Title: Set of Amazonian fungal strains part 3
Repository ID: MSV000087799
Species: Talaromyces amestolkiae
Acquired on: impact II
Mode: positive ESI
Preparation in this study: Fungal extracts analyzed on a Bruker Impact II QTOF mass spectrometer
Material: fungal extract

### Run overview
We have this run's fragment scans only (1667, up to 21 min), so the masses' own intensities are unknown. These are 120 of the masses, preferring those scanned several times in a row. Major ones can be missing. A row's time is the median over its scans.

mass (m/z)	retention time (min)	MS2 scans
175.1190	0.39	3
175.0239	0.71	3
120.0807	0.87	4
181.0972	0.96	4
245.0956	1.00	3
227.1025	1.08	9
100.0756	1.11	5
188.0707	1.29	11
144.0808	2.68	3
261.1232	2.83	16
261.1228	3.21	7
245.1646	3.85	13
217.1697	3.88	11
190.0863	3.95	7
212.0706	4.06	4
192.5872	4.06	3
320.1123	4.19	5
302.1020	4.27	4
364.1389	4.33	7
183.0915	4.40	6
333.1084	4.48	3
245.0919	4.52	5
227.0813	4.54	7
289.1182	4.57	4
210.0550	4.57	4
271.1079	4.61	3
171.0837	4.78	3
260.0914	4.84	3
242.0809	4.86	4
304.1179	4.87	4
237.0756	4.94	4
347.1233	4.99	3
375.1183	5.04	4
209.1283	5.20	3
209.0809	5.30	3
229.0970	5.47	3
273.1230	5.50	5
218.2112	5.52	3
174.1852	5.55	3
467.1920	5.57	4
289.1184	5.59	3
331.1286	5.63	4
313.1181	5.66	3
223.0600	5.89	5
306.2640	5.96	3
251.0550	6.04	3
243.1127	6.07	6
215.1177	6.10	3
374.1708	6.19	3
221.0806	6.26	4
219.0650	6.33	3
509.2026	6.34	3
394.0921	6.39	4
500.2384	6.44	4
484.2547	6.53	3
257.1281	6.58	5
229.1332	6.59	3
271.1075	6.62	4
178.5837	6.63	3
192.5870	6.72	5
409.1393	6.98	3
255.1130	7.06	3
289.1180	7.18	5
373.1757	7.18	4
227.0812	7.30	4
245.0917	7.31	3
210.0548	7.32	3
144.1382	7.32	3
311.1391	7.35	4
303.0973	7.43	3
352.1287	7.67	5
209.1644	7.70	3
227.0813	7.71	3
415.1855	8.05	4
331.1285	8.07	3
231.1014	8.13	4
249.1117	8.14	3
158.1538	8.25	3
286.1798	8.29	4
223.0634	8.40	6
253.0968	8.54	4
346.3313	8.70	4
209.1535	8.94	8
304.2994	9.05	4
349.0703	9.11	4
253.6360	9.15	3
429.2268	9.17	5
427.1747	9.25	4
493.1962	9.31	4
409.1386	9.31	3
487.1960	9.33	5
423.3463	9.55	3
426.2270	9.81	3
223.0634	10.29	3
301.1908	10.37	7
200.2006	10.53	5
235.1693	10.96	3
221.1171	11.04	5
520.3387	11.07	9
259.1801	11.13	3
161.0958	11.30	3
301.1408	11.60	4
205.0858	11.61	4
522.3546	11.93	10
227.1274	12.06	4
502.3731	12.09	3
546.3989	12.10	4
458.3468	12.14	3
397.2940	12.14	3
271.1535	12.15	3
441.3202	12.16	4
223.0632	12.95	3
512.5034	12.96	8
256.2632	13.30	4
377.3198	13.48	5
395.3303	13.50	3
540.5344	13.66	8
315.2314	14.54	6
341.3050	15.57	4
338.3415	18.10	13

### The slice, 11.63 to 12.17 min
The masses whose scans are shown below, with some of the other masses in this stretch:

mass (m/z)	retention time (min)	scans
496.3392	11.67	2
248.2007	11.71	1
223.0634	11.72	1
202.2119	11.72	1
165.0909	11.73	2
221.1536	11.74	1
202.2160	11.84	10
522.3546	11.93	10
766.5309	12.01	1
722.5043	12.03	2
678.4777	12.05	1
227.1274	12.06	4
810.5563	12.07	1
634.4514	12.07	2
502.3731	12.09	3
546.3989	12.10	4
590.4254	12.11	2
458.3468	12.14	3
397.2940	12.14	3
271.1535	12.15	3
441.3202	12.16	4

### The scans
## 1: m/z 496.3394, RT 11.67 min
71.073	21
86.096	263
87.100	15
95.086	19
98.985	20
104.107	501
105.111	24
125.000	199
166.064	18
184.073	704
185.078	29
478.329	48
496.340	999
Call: Fragments are those of a lysophosphatidylcholine. Mass fits LPC 16:0, C24H50NO7P, as [M+H]+. The spectrum gives chain length, not branching or attachment site.
Peak assignments:
  m/z 496.340 C24H51NO7P+ (precursor)
  m/z 478.329 C24H49NO6P+ (loss of H2O)
  m/z 184.073 C5H15NO4P+
  m/z 125.000 C2H6O4P+
  m/z 104.107 C5H14NO+
  m/z 86.096 C5H12N+

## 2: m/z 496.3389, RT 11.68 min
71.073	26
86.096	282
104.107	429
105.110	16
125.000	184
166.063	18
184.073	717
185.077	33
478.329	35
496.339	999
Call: LPC 16:0, C24H50NO7P, [M+H]+; lysophosphatidylcholine by its class-specific fragments.
Peak assignments:
  m/z 496.339 C24H51NO7P+ (precursor)
  m/z 478.329 C24H49NO6P+ (loss of H2O)
  m/z 184.073 C5H15NO4P+
  m/z 125.000 C2H6O4P+
  m/z 104.107 C5H14NO+
  m/z 86.096 C5H12N+

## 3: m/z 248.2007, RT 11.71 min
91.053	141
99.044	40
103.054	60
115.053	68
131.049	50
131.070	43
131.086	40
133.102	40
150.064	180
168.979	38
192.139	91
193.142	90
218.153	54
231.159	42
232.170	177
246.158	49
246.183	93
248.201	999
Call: Ion C16H26NO+, likely [M+H]+ of C16H25NO; structure open.

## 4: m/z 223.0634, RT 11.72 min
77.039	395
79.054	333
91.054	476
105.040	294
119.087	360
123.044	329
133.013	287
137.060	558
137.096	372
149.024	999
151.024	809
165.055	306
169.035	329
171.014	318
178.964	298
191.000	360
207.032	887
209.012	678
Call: Low-mass fragments fit 91.054 C7H7+, 79.054 C6H7+, 77.039 C6H5+. Possible markers: 91.054 (benzyl or tropylium).

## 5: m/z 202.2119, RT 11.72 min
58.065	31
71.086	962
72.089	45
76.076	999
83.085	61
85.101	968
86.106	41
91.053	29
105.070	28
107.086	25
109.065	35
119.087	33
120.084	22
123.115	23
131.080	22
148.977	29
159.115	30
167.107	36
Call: Not annotated.

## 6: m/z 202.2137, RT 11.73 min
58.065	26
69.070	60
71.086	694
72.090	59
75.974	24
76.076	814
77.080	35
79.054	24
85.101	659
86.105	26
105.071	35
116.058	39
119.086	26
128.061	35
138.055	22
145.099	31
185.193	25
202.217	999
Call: Ion C12H28NO+, likely [M+H]+ of C12H27NO; structure open.
Peak assignments:
  m/z 202.217 C12H28NO+ (precursor)
  m/z 85.101 C6H13+ (loss of C6H15NO)
  m/z 76.076 C3H10NO+ (loss of C9H18)
  m/z 71.086 C5H11+ (loss of C7H17NO)
  m/z 69.070 C5H9+

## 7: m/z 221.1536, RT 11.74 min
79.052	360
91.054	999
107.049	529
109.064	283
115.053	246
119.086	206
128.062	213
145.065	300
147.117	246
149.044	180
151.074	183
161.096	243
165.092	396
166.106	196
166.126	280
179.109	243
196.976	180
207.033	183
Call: Ion formula C14H21O2+; adduct and structure open. Much of the strong signal is not assigned to this ion.

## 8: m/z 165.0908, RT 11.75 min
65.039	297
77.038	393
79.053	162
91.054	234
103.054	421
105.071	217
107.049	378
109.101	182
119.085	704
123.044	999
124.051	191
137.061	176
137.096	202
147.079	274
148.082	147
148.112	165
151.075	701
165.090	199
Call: Ion formula C10H13O2+; adduct and structure open.
Peak assignments:
  m/z 165.090 C10H13O2+ (precursor)
  m/z 151.075 C9H11O2+ (loss of CH2)
  m/z 137.096 C9H13O+ (loss of CO)
  m/z 137.061 C8H9O2+ (loss of C2H4)
  m/z 124.051 C7H8O2+•
  m/z 123.044 C7H7O2+ (loss of C3H6)
  m/z 119.085 C9H11+ (loss of CH2O2)
  m/z 109.101 C8H13+ (loss of C2O2)
  m/z 107.049 C7H7O+ (loss of C3H6O)
  m/z 105.071 C8H9+ (loss of C2H4O2)
  m/z 103.054 C8H7+ (loss of C2H6O2)
  m/z 91.054 C7H7+ (loss of C3H6O2)
  m/z 77.038 C6H5+ (loss of C4H8O2)
  m/z 65.039 C5H5+ (loss of C5H8O2)

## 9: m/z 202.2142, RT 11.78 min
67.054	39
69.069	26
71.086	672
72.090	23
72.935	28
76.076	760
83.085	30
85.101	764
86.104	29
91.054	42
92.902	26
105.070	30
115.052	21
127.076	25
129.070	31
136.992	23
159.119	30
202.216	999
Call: Ion C12H28NO+, likely [M+H]+ of C12H27NO; structure open.
Peak assignments:
  m/z 202.216 C12H28NO+ (precursor)
  m/z 85.101 C6H13+ (loss of C6H15NO)
  m/z 76.076 C3H10NO+ (loss of C9H18)
  m/z 71.086 C5H11+ (loss of C7H17NO)
  m/z 67.054 C5H7+

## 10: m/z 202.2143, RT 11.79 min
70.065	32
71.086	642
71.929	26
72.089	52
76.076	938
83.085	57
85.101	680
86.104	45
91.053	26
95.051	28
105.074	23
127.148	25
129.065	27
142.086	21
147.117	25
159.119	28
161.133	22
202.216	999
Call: Ion C12H28NO+, likely [M+H]+ of C12H27NO; structure open.
Peak assignments:
  m/z 202.216 C12H28NO+ (precursor)
  m/z 85.101 C6H13+ (loss of C6H15NO)
  m/z 83.085 C6H11+
  m/z 76.076 C3H10NO+ (loss of C9H18)
  m/z 71.086 C5H11+ (loss of C7H17NO)

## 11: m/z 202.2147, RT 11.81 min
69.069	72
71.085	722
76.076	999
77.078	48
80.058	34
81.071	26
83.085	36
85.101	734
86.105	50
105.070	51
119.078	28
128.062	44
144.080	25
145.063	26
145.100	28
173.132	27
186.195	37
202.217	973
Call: Low-mass fragments fit 85.101 C6H13+, 71.085 C5H11+.

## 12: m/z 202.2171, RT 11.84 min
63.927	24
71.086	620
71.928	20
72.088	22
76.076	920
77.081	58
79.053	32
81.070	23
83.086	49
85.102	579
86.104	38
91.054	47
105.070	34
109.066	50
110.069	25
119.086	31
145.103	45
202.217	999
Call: Ion C12H28NO+, likely [M+H]+ of C12H27NO; structure open.
Peak assignments:
  m/z 202.217 C12H28NO+ (precursor)
  m/z 85.102 C6H13+ (loss of C6H15NO)
  m/z 83.086 C6H11+
  m/z 76.076 C3H10NO+ (loss of C9H18)
  m/z 71.086 C5H11+ (loss of C7H17NO)

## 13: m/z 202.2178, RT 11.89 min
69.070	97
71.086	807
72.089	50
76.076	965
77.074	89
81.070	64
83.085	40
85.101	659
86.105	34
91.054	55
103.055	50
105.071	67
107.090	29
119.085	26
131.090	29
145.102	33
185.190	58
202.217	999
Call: Ion C12H28NO+, likely [M+H]+ of C12H27NO; structure open.
Peak assignments:
  m/z 202.217 C12H28NO+ (precursor)
  m/z 185.190 C12H25O+ (loss of NH3)
  m/z 85.101 C6H13+ (loss of C6H15NO)
  m/z 83.085 C6H11+
  m/z 81.070 C6H9+
  m/z 76.076 C3H10NO+ (loss of C9H18)
  m/z 71.086 C5H11+ (loss of C7H17NO)
  m/z 69.070 C5H9+

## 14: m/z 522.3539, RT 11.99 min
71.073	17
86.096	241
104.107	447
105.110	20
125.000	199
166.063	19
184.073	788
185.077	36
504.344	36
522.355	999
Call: lysophosphatidylcholine; LPC 18:1; C26H52NO7P; [M+H]+.
Peak assignments:
  m/z 522.355 C26H53NO7P+ (precursor)
  m/z 504.344 C26H51NO6P+ (loss of H2O)
  m/z 184.073 C5H15NO4P+
  m/z 125.000 C2H6O4P+
  m/z 104.107 C5H14NO+
  m/z 86.096 C5H12N+

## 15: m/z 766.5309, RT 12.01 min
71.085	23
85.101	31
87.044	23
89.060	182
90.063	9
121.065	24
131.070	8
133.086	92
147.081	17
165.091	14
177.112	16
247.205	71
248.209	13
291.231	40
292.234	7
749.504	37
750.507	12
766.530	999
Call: [M+NH4]+ of C39H72O13; a weak lead is CCCCCCCCCc1ccc(OCCOCCOCCOCCOCCOCCOCCOCCOCCOCCOCCOCCO)cc1 or something close to it.
Candidates for C39H72O13 [M+NH4]+, with the chance of each:
  CCCCCCCCCc1ccc(OCCOCCOCCOCCOCCOCCOCCOCCOCCOCCOCCOCCO)cc1 33%
  CCCCCCC(C)(C)c1ccc(OCCOCCOCCOCCOCCOCCOCCOCCOCCOCCOCCOCCO)cc1 4%
  none of these 63%
Peak assignments:
  m/z 766.530 C39H76NO13+ (precursor)
  m/z 749.504 C39H73O13+ (loss of NH3)
  m/z 291.231 C19H31O2+
  m/z 247.205 C17H27O+
  m/z 177.112 C8H17O4+
  m/z 165.091 C10H13O2+
  m/z 147.081 C10H11O+
  m/z 133.086 C6H13O3+
  m/z 131.070 C6H11O3+
  m/z 121.065 C8H9O+
  m/z 89.060 C4H9O2+
  m/z 87.044 C4H7O2+
  m/z 85.101 C6H13+
  m/z 71.085 C5H11+

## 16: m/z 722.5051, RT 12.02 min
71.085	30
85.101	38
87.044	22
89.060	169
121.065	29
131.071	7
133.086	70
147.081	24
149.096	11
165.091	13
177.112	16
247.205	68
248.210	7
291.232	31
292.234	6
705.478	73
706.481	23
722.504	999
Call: [M+NH4]+ of C37H68O12; a weak lead is CCCCCCCCCc1ccc(OCCOCCOCCOCCOCCOCCOCCOCCOCCOCCOCCO)cc1 or something close to it.
Candidates for C37H68O12 [M+NH4]+, with the chance of each:
  CCCCCCCCCc1ccc(OCCOCCOCCOCCOCCOCCOCCOCCOCCOCCOCCO)cc1 37%
  CCCCCCC(C)(C)c1ccc(OCCOCCOCCOCCOCCOCCOCCOCCOCCOCCOCCO)cc1 11%
  CCC(C)CCC(CC)c1ccc(OCCOCCOCCOCCOCCOCCOCCOCCOCCOCCOCCO)cc1 6%
  none of these 46%
Peak assignments:
  m/z 722.504 C37H72NO12+ (precursor)
  m/z 705.478 C37H69O12+ (loss of NH3)
  m/z 291.232 C19H31O2+
  m/z 247.205 C17H27O+
  m/z 177.112 C8H17O4+
  m/z 165.091 C10H13O2+
  m/z 149.096 C10H13O+
  m/z 147.081 C10H11O+
  m/z 133.086 C6H13O3+
  m/z 121.065 C8H9O+
  m/z 89.060 C4H9O2+
  m/z 87.044 C4H7O2+
  m/z 85.101 C6H13+
  m/z 71.085 C5H11+

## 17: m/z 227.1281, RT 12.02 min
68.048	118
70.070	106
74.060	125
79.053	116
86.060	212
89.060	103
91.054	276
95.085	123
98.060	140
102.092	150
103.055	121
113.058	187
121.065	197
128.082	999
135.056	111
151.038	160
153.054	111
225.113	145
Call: Ion formula probably C12H19O4+. A better scan would help confirm this.

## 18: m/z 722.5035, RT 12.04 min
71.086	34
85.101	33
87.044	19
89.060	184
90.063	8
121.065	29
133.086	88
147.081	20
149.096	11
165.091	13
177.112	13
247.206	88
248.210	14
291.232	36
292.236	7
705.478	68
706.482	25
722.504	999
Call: [M+NH4]+ of C37H68O12; a weak lead is CCCCCCCCCc1ccc(OCCOCCOCCOCCOCCOCCOCCOCCOCCOCCOCCO)cc1 or something close to it.
Candidates for C37H68O12 [M+NH4]+, with the chance of each:
  CCCCCCCCCc1ccc(OCCOCCOCCOCCOCCOCCOCCOCCOCCOCCOCCO)cc1 37%
  CCCCCCC(C)(C)c1ccc(OCCOCCOCCOCCOCCOCCOCCOCCOCCOCCOCCO)cc1 11%
  CCC(C)CCC(CC)c1ccc(OCCOCCOCCOCCOCCOCCOCCOCCOCCOCCOCCO)cc1 6%
  none of these 46%
Peak assignments:
  m/z 722.504 C37H72NO12+ (precursor)
  m/z 705.478 C37H69O12+ (loss of NH3)
  m/z 291.232 C19H31O2+
  m/z 247.206 C17H27O+
  m/z 177.112 C8H17O4+
  m/z 165.091 C10H13O2+
  m/z 149.096 C10H13O+
  m/z 147.081 C10H11O+
  m/z 133.086 C6H13O3+
  m/z 121.065 C8H9O+
  m/z 89.060 C4H9O2+
  m/z 87.044 C4H7O2+
  m/z 85.101 C6H13+
  m/z 71.086 C5H11+

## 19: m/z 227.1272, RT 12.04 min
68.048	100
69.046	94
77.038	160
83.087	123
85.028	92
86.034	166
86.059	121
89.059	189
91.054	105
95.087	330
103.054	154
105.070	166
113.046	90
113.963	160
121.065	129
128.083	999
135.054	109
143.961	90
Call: Ion formula probably C12H19O4+. May be an in-source fragment.
Peak assignments:
  m/z 121.065 C8H9O+ (loss of C4H10O3)
  m/z 105.070 C8H9+ (loss of C4H10O4)
  m/z 103.054 C8H7+
  m/z 91.054 C7H7+ (loss of C5H12O4)
  m/z 89.059 C4H9O2+ (loss of C8H10O2)
  m/z 85.028 C4H5O2+ (loss of C8H14O2)
  m/z 77.038 C6H5+ (loss of C6H14O4)

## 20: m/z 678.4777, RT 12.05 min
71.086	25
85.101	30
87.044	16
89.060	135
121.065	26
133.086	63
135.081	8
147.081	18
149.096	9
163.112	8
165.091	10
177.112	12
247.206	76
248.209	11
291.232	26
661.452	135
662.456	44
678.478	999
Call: [M+NH4]+ of C35H64O11; a weak lead is CCCCCCCCCc1ccc(OCCOCCOCCOCCOCCOCCOCCOCCOCCOCCO)cc1 or something close to it.
Candidates for C35H64O11 [M+NH4]+, with the chance of each:
  CCCCCCCCCc1ccc(OCCOCCOCCOCCOCCOCCOCCOCCOCCOCCO)cc1 17%
  CCCCCCC(C)(C)c1ccc(OCCOCCOCCOCCOCCOCCOCCOCCOCCOCCO)cc1 14%
  CC(C)CC(C)CC(C)c1ccc(OCCOCCOCCOCCOCCOCCOCCOCCOCCOCCO)cc1 6%
  none of these 63%
Peak assignments:
  m/z 678.478 C35H68NO11+ (precursor)
  m/z 661.452 C35H65O11+ (loss of NH3)
  m/z 291.232 C19H31O2+
  m/z 247.206 C17H27O+
  m/z 177.112 C8H17O4+
  m/z 165.091 C10H13O2+
  m/z 163.112 C11H15O+
  m/z 149.096 C10H13O+
  m/z 147.081 C10H11O+
  m/z 135.081 C9H11O+
  m/z 133.086 C6H13O3+
  m/z 121.065 C8H9O+
  m/z 89.060 C4H9O2+
  m/z 87.044 C4H7O2+
  m/z 85.101 C6H13+
  m/z 71.086 C5H11+

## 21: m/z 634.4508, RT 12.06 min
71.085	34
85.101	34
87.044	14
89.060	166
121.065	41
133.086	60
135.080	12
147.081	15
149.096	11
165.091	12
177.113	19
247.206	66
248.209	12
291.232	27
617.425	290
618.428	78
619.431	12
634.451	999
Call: Level 3: C33H60O10 | [M+NH4]+ | Nonoxynol-9 or isomer | CCCCCCCCCc1ccc(OCCOCCOCCOCCOCCOCCOCCOCCOCCO)cc1.
Peak assignments:
  m/z 634.451 C33H64NO10+ (precursor)
  m/z 617.425 C33H61O10+ (loss of NH3)
  m/z 291.232 C19H31O2+
  m/z 247.206 C17H27O+
  m/z 177.113 C8H17O4+
  m/z 165.091 C10H13O2+
  m/z 149.096 C10H13O+
  m/z 147.081 C10H11O+
  m/z 135.080 C9H11O+
  m/z 133.086 C6H13O3+
  m/z 121.065 C8H9O+
  m/z 89.060 C4H9O2+
  m/z 87.044 C4H7O2+
  m/z 85.101 C6H13+
  m/z 71.085 C5H11+

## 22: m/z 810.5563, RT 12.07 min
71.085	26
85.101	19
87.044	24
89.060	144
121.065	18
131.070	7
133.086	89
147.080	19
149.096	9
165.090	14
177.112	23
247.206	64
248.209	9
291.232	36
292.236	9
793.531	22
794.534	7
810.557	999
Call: Ion C41H80NO14+, likely [M+NH4]+ of C41H76O14; structure open.
Candidates for C41H76O14 [M+NH4]+, with the chance of each:
  CCCCCCCCCc1ccc(OCCOCCOCCOCCOCCOCCOCCOCCOCCOCCOCCOCCOCCO)cc1 46%
  CCCCCCC(C)(C)c1ccc(OCCOCCOCCOCCOCCOCCOCCOCCOCCOCCOCCOCCOCCO)cc1 7%
  CCC(C)CCC(CC)c1ccc(OCCOCCOCCOCCOCCOCCOCCOCCOCCOCCOCCOCCOCCO)cc1 5%
  CCCCCC(C)(CC)c1ccc(OCCOCCOCCOCCOCCOCCOCCOCCOCCOCCOCCOCCOCCO)cc1 4%
  none of these 38%
Peak assignments:
  m/z 810.557 C41H80NO14+ (precursor)
  m/z 793.531 C41H77O14+ (loss of NH3)
  m/z 291.232 C19H31O2+
  m/z 247.206 C17H27O+
  m/z 177.112 C8H17O4+
  m/z 165.090 C10H13O2+
  m/z 149.096 C10H13O+
  m/z 147.080 C10H11O+
  m/z 133.086 C6H13O3+
  m/z 131.070 C6H11O3+
  m/z 121.065 C8H9O+
  m/z 89.060 C4H9O2+
  m/z 87.044 C4H7O2+
  m/z 85.101 C6H13+
  m/z 71.085 C5H11+

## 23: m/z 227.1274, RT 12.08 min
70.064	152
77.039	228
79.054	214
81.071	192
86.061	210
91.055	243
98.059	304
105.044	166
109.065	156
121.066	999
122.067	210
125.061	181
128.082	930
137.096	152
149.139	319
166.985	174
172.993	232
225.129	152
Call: Low-mass fragments fit 137.096 C9H13O+, 91.055 C7H7+, 79.054 C6H7+, 77.039 C6H5+, 70.064 C4H8N+. Possible markers: 91.055 (benzyl or tropylium), 70.064 (proline immonium).

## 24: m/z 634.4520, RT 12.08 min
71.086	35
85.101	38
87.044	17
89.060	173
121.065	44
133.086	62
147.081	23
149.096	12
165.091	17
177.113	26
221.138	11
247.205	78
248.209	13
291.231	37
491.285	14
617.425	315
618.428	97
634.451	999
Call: Tentatively Nonoxynol-9, CCCCCCCCCc1ccc(OCCOCCOCCOCCOCCOCCOCCOCCOCCO)cc1 (C33H60O10, [M+NH4]+).
Candidates for C33H60O10 [M+NH4]+, with the chance of each:
  Nonoxynol-9, CCCCCCCCCc1ccc(OCCOCCOCCOCCOCCOCCOCCOCCOCCO)cc1 51%
  CCC(C)CCC(CC)c1ccc(OCCOCCOCCOCCOCCOCCOCCOCCOCCO)cc1 7%
  CCC(C)CC(C)(CC)c1ccc(OCCOCCOCCOCCOCCOCCOCCOCCOCCO)cc1 6%
  CCCCCCC(C)(C)c1ccc(OCCOCCOCCOCCOCCOCCOCCOCCOCCO)cc1 5%
  none of these 31%
Peak assignments:
  m/z 634.451 C33H64NO10+ (precursor)
  m/z 617.425 C33H61O10+ (loss of NH3)
  m/z 491.285 C24H43O10+ (loss of C9H21N)
  m/z 291.231 C19H31O2+
  m/z 247.205 C17H27O+
  m/z 177.113 C8H17O4+
  m/z 165.091 C10H13O2+
  m/z 147.081 C10H11O+
  m/z 133.086 C6H13O3+
  m/z 121.065 C8H9O+
  m/z 89.060 C4H9O2+
  m/z 87.044 C4H7O2+
  m/z 85.101 C6H13+
  m/z 71.086 C5H11+

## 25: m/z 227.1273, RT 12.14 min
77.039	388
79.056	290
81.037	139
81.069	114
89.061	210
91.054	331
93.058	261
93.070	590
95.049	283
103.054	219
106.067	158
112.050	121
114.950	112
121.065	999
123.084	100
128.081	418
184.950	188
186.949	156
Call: Ion C12H19O4+, likely [M+H]+ of C12H18O4; structure open.
Candidates for C12H18O4 [M+H]+, with the chance of each:
  2-[2-(2-phenoxyethoxy)ethoxy]ethanol, OCCOCCOCCOc1ccccc1 21%
  none of these 79%
Peak assignments:
  m/z 121.065 C8H9O+ (loss of C4H10O3)
  m/z 103.054 C8H7+
  m/z 95.049 C6H7O+ (loss of C6H12O3)
  m/z 93.070 C7H9+ (loss of C5H10O4)
  m/z 91.054 C7H7+ (loss of C5H12O4)
  m/z 81.069 C6H9+ (loss of C6H10O4)
  m/z 77.039 C6H5+ (loss of C6H14O4)

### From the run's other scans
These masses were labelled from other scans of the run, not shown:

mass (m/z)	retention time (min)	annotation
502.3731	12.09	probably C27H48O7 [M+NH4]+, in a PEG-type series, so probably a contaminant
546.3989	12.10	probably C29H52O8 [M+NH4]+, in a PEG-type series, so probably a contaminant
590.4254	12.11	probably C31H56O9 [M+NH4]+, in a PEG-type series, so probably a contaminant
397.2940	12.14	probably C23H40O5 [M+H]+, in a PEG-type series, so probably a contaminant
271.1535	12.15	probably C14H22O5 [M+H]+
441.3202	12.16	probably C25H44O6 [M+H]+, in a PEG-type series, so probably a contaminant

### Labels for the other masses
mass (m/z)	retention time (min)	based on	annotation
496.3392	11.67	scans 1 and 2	LPC 16:0, C24H50NO7P [M+H]+
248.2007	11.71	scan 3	probably C16H25NO [M+H]+
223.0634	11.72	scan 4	not assigned
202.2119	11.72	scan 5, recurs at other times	not assigned (perhaps background, or a peak's tail)
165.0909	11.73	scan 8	C10H13O2+
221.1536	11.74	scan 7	probably C14H21O2+ (the spectrum may be mixed)
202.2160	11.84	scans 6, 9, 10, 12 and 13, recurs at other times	probably C12H27NO [M+H]+ (perhaps background, or a peak's tail)
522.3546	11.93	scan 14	LPC 18:1, C26H52NO7P [M+H]+
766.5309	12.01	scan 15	tentatively CCCCCCCCCc1ccc(OCCOCCOCCOCCOCCOCCOCCOCCOCCOCCOCCOCCO)cc1 or an isomer, C39H72O13 [M+NH4]+, usually a lab contaminant
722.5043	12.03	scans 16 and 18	tentatively CCCCCCCCCc1ccc(OCCOCCOCCOCCOCCOCCOCCOCCOCCOCCOCCO)cc1 or an isomer, C37H68O12 [M+NH4]+, usually a lab contaminant
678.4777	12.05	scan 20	tentatively CCCCCCCCCc1ccc(OCCOCCOCCOCCOCCOCCOCCOCCOCCOCCO)cc1 or an isomer, C35H64O11 [M+NH4]+, usually a lab contaminant
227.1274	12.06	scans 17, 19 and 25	probably C12H18O4 [M+H]+
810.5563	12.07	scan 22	probably C41H76O14 [M+NH4]+, in a PEG-type series, so probably a contaminant
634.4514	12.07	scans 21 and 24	tentatively Nonoxynol-9 or an isomer, C33H60O10 [M+NH4]+, usually a lab contaminant
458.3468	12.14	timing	probably [M+NH4]+ of the molecule that gives 441.3202 (C25H44O6), in a PEG-type series, so probably a contaminant

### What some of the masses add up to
- At 12.16 min, 2 masses probably come from one molecule, C25H44O6, in a PEG-type series, so probably a contaminant: 441.3202 [M+H]+ and 458.3468 [M+NH4]+.